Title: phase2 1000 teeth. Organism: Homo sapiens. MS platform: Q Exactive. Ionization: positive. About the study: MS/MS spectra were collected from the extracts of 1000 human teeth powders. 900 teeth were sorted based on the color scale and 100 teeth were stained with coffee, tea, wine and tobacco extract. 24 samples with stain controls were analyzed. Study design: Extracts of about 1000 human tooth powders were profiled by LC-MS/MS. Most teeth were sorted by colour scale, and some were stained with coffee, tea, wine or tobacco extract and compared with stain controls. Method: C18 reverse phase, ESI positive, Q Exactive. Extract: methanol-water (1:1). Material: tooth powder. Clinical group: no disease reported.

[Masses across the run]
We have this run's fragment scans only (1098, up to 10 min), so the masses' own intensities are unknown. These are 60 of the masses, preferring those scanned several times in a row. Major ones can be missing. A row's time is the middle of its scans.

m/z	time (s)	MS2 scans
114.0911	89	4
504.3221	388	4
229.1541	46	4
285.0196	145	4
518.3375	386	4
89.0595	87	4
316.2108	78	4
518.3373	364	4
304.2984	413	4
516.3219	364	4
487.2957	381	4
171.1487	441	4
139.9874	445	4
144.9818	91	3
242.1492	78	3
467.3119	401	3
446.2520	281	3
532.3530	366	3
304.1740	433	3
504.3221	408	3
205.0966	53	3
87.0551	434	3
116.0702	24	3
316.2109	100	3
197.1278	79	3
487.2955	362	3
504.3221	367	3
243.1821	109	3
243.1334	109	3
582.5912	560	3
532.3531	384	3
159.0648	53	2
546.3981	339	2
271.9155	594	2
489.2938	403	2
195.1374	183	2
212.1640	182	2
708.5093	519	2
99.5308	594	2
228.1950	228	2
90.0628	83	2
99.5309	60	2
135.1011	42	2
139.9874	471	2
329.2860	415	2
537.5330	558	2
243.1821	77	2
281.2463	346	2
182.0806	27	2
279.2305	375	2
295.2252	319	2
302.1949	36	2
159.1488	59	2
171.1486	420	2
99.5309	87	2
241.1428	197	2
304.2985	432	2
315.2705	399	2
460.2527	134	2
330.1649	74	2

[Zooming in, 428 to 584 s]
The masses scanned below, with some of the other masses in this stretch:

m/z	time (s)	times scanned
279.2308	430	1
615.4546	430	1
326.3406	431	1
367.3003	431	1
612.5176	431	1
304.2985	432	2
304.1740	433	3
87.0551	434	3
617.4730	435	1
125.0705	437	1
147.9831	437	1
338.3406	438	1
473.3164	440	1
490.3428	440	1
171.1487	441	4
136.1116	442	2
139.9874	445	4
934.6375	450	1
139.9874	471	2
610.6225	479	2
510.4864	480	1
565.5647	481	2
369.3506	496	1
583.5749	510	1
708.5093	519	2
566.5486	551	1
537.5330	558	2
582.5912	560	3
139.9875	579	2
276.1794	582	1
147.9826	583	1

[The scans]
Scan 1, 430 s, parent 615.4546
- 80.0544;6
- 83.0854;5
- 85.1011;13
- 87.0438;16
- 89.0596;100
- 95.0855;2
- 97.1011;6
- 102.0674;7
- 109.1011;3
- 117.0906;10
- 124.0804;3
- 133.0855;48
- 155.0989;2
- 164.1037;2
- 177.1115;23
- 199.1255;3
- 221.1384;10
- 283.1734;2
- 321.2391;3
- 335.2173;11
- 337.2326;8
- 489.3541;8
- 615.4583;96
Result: Best ion formula, uncertain: C36H64NaO6+. A better scan would help confirm this.
Assigned peaks:
  615.4583 precursor
  335.2173 C18H32NaO4+
  117.0906 C6H13O2+
  97.1011 C7H13+
  87.0438 C4H7O2+
  85.1011 C6H13+
  83.0854 C6H11+

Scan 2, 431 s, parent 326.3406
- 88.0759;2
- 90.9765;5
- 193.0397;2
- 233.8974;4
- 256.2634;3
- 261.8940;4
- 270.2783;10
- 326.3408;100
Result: Best ion formula, uncertain: C21H44NO+.
Assigned peaks:
  326.3408 precursor
  270.2783 C17H36NO+ (C4H8 lost)
  256.2634 C16H34NO+ (C5H10 lost)
  88.0759 C4H10NO+

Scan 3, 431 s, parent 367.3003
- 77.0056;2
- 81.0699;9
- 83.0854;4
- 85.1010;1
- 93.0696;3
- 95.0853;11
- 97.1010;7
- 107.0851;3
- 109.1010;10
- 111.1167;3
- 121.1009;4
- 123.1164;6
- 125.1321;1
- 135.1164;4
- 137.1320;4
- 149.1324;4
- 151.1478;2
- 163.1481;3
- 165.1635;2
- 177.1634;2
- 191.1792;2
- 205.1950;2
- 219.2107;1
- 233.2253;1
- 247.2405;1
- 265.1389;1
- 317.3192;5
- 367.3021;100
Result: Fragments with one fitting formula: 165.1635 C12H21+, 163.1481 C12H19+, 151.1478 C11H19+, 149.1324 C11H17+, 137.1320 C10H17+, 135.1164 C10H15+, 125.1321 C9H17+, 123.1164 C9H15+, 121.1009 C9H13+, 111.1167 C8H15+, 109.1010 C8H13+, 107.0851 C8H11+, 97.1010 C7H13+, 95.0853 C7H11+, 93.0696 C7H9+, 85.1010 C6H13+, 83.0854 C6H11+, 81.0699 C6H9+. Formula candidates: C23H43OS+, score 0.17.

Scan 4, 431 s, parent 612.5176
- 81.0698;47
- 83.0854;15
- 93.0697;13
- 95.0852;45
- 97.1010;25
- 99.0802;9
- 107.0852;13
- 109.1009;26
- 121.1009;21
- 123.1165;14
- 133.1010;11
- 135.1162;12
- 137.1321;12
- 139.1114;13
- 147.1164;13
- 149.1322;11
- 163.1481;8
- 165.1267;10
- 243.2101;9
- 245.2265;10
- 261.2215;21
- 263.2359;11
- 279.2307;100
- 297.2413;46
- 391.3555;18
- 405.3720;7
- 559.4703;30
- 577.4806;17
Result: Likely formula C36H66O6 ([M+NH4]+, ion C36H70NO6+).
Assigned peaks:
  577.4806 C36H65O5+ (H2O + NH3 lost)
  559.4703 C36H63O4+ (2 H2O + NH3 lost)
  405.3720 C27H49O2+
  391.3555 C26H47O2+
  297.2413 C18H33O3+
  279.2307 C18H31O2+
  263.2359 C18H31O+
  261.2215 C18H29O+
  245.2265 C18H29+
  243.2101 C18H27+
  165.1267 C11H17O+
  163.1481 C12H19+
  149.1322 C11H17+
  147.1164 C11H15+
  139.1114 C9H15O+
  137.1321 C10H17+
  135.1162 C10H15+
  133.1010 C10H13+
  123.1165 C9H15+
  121.1009 C9H13+
  109.1009 C8H13+
  107.0852 C8H11+
  99.0802 C6H11O+
  97.1010 C7H13+
  95.0852 C7H11+
  93.0697 C7H9+
  83.0854 C6H11+
  81.0698 C6H9+

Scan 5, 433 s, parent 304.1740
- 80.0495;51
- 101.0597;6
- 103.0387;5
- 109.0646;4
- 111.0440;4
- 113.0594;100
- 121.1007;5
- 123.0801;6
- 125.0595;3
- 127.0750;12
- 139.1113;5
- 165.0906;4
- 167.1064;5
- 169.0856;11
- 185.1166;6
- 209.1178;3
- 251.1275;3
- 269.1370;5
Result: Composition C14H26NO6+; not identified further.
Assigned peaks:
  269.1370 C14H21O5+ (H2O + NH3 lost)
  185.1166 C10H17O3+ (C4H9NO3 lost)
  169.0856 C9H13O3+ (C5H13NO3 lost)
  167.1064 C10H15O2+ (C4H11NO4 lost)
  139.1113 C9H15O+ (C5H11NO5 lost)
  127.0750 C7H11O2+ (C7H15NO4 lost)
  123.0801 C8H11O+ (C6H15NO5 lost)
  121.1007 C9H13+ (C5H13NO6 lost)
  113.0594 C6H9O2+ (C8H17NO4 lost)
  103.0387 C4H7O3+
  101.0597 C5H9O2+

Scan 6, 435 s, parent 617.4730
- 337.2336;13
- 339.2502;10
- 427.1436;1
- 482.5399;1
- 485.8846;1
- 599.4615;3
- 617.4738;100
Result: Appears at about the same time as scan 4, and the two masses fit one molecule, C36H66O6, as [M+NH4]+ there and [M+Na]+ here. So this ion is probably C36H66NaO6+.
Assigned peaks:
  617.4738 precursor
  599.4615 C36H64NaO5+ (H2O lost)
  339.2502 C18H36NaO4+
  337.2336 C18H34NaO4+

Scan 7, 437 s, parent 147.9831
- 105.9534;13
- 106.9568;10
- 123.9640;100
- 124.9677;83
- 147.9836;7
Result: Likely inorganic or metal-containing ion.

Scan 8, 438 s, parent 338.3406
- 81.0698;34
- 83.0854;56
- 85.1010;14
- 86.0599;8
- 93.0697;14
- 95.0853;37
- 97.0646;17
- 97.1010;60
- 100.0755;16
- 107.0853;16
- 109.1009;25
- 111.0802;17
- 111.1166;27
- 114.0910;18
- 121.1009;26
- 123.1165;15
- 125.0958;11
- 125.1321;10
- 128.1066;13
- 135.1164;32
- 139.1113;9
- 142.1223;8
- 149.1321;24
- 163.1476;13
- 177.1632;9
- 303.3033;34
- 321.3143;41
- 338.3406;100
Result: Likely formula C22H43NO ([M+H]+, ion C22H44NO+). Class: Fatty Acyls.
Assigned peaks:
  338.3406 precursor
  321.3143 C22H41O+ (NH3 lost)
  303.3033 C22H39+ (H2O + NH3 lost)
  177.1632 C13H21+
  163.1476 C12H19+
  149.1321 C11H17+
  142.1223 C8H16NO+ (C14H28 lost)
  139.1113 C9H15O+ (C13H29N lost)
  135.1164 C10H15+
  128.1066 C7H14NO+
  125.1321 C9H17+
  125.0958 C8H13O+
  123.1165 C9H15+
  121.1009 C9H13+
  114.0910 C6H12NO+
  111.1166 C8H15+
  111.0802 C7H11O+
  109.1009 C8H13+
  107.0853 C8H11+
  100.0755 C5H10NO+
  97.1010 C7H13+
  97.0646 C6H9O+
  95.0853 C7H11+
  93.0697 C7H9+
  86.0599 C4H8NO+
  85.1010 C6H13+
  83.0854 C6H11+
  81.0698 C6H9+

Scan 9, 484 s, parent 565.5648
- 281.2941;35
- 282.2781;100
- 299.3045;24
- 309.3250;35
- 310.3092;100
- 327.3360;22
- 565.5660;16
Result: Composition C36H73N2O2+; not identified further. Class: Fatty Acyls.
Assigned peaks:
  565.5660 precursor
  327.3360 C20H43N2O+
  310.3092 C20H40NO+
  309.3250 C20H41N2+
  299.3045 C18H39N2O+
  282.2781 C18H36NO+
  281.2941 C18H37N2+

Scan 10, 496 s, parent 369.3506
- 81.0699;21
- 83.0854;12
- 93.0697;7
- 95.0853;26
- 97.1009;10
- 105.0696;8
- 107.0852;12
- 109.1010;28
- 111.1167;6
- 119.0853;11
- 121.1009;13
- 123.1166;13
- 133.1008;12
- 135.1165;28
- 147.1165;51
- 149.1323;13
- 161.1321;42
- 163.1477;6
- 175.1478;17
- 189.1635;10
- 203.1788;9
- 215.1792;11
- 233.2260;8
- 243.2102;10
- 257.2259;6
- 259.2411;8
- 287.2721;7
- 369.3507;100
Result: Composition C27H45+; not identified further. Class: Steroids and steroid derivatives.
Assigned peaks:
  369.3507 precursor
  287.2721 C21H35+ (C6H10 lost)
  259.2411 C19H31+ (C8H14 lost)
  257.2259 C19H29+ (C8H16 lost)
  243.2102 C18H27+ (C9H18 lost)
  233.2260 C17H29+ (C10H16 lost)
  215.1792 C16H23+ (C11H22 lost)
  203.1788 C15H23+ (C12H22 lost)
  189.1635 C14H21+ (C13H24 lost)
  175.1478 C13H19+ (C14H26 lost)
  163.1477 C12H19+
  161.1321 C12H17+
  149.1323 C11H17+
  147.1165 C11H15+
  135.1165 C10H15+
  133.1008 C10H13+
  123.1166 C9H15+
  121.1009 C9H13+
  119.0853 C9H11+
  111.1167 C8H15+
  109.1010 C8H13+
  107.0852 C8H11+
  105.0696 C8H9+
  97.1009 C7H13+
  95.0853 C7H11+
  93.0697 C7H9+
  83.0854 C6H11+
  81.0699 C6H9+

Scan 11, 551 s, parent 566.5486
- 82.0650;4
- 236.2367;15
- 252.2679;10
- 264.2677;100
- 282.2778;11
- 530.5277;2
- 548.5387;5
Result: [M+H]+ of Cer 18:1;O2/18:0, C36H71NO3 (rule-based lipid annotation).
Assigned peaks:
  548.5387 C36H70NO2+ (H2O lost)
  282.2778 C18H36NO+
  264.2677 C18H34N+
  252.2679 C17H34N+
  236.2367 C16H30N+

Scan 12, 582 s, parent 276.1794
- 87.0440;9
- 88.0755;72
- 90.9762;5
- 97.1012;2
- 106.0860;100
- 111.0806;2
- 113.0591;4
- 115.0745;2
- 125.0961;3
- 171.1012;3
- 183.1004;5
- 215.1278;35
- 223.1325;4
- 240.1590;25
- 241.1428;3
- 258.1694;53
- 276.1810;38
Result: Likely formula C13H25NO5 ([M+H]+, ion C13H26NO5+).
Assigned peaks:
  276.1810 precursor
  258.1694 C13H24NO4+ (H2O lost)
  240.1590 C13H22NO3+ (2 H2O lost)
  215.1278 C11H19O4+ (C2H7NO lost)
  183.1004 C10H15O3+
  106.0860 C4H12NO2+ (C9H14O3 lost)
  88.0755 C4H10NO+ (C9H16O4 lost)
  87.0440 C4H7O2+ (C9H19NO3 lost)
Candidates for C13H25NO5 [M+H]+, with the chance of each:
  0.19 O=C(O)CCCCCCCC(=O)OCCNCCO (in silico)
  0.05 O=C(O)CCCCCCCC(=O)N(CCO)CCO (in silico)
  0.76 something else

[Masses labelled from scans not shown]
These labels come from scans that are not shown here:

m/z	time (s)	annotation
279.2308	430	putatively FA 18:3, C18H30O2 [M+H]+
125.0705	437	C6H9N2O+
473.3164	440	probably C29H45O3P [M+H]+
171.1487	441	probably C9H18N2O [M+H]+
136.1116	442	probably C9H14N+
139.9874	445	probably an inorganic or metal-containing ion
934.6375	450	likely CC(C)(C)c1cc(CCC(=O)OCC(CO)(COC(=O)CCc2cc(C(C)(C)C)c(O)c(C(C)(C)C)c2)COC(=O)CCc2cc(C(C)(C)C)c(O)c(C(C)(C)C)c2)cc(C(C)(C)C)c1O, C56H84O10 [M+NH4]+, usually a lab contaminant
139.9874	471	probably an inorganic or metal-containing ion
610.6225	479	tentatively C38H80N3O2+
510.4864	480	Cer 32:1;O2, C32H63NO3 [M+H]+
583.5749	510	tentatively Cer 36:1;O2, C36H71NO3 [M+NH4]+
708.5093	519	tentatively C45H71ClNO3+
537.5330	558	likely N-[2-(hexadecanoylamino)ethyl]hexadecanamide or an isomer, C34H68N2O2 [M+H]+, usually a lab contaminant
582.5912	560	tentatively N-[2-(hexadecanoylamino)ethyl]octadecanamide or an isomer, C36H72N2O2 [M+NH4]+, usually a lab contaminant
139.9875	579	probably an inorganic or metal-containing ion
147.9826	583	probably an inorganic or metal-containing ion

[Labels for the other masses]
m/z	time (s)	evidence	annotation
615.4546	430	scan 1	tentatively C36H64NaO6+
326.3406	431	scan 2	tentatively C21H44NO+
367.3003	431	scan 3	not assigned
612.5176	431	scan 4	probably C36H66O6 [M+NH4]+
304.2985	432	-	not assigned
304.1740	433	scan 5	C14H26NO6+
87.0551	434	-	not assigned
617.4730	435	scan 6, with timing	probably [M+Na]+ of the molecule that gives 612.5176 (C36H66O6)
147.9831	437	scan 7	probably an inorganic or metal-containing ion
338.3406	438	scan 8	probably C22H43NO [M+H]+
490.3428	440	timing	probably [M+NH4]+ of the molecule that gives 473.3164 (C29H45O3P)
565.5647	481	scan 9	C36H73N2O2+
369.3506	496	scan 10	C27H45+
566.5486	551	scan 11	Cer 18:1;O2/18:0, C36H71NO3 [M+H]+
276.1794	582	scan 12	probably C13H25NO5 [M+H]+

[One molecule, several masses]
- At 431 s, 2 masses probably come from one molecule, C36H66O6: 612.5176 [M+NH4]+ and 617.4730 [M+Na]+.
- At 440 s, 2 masses probably come from one molecule, C29H45O3P: 473.3164 [M+H]+ and 490.3428 [M+NH4]+.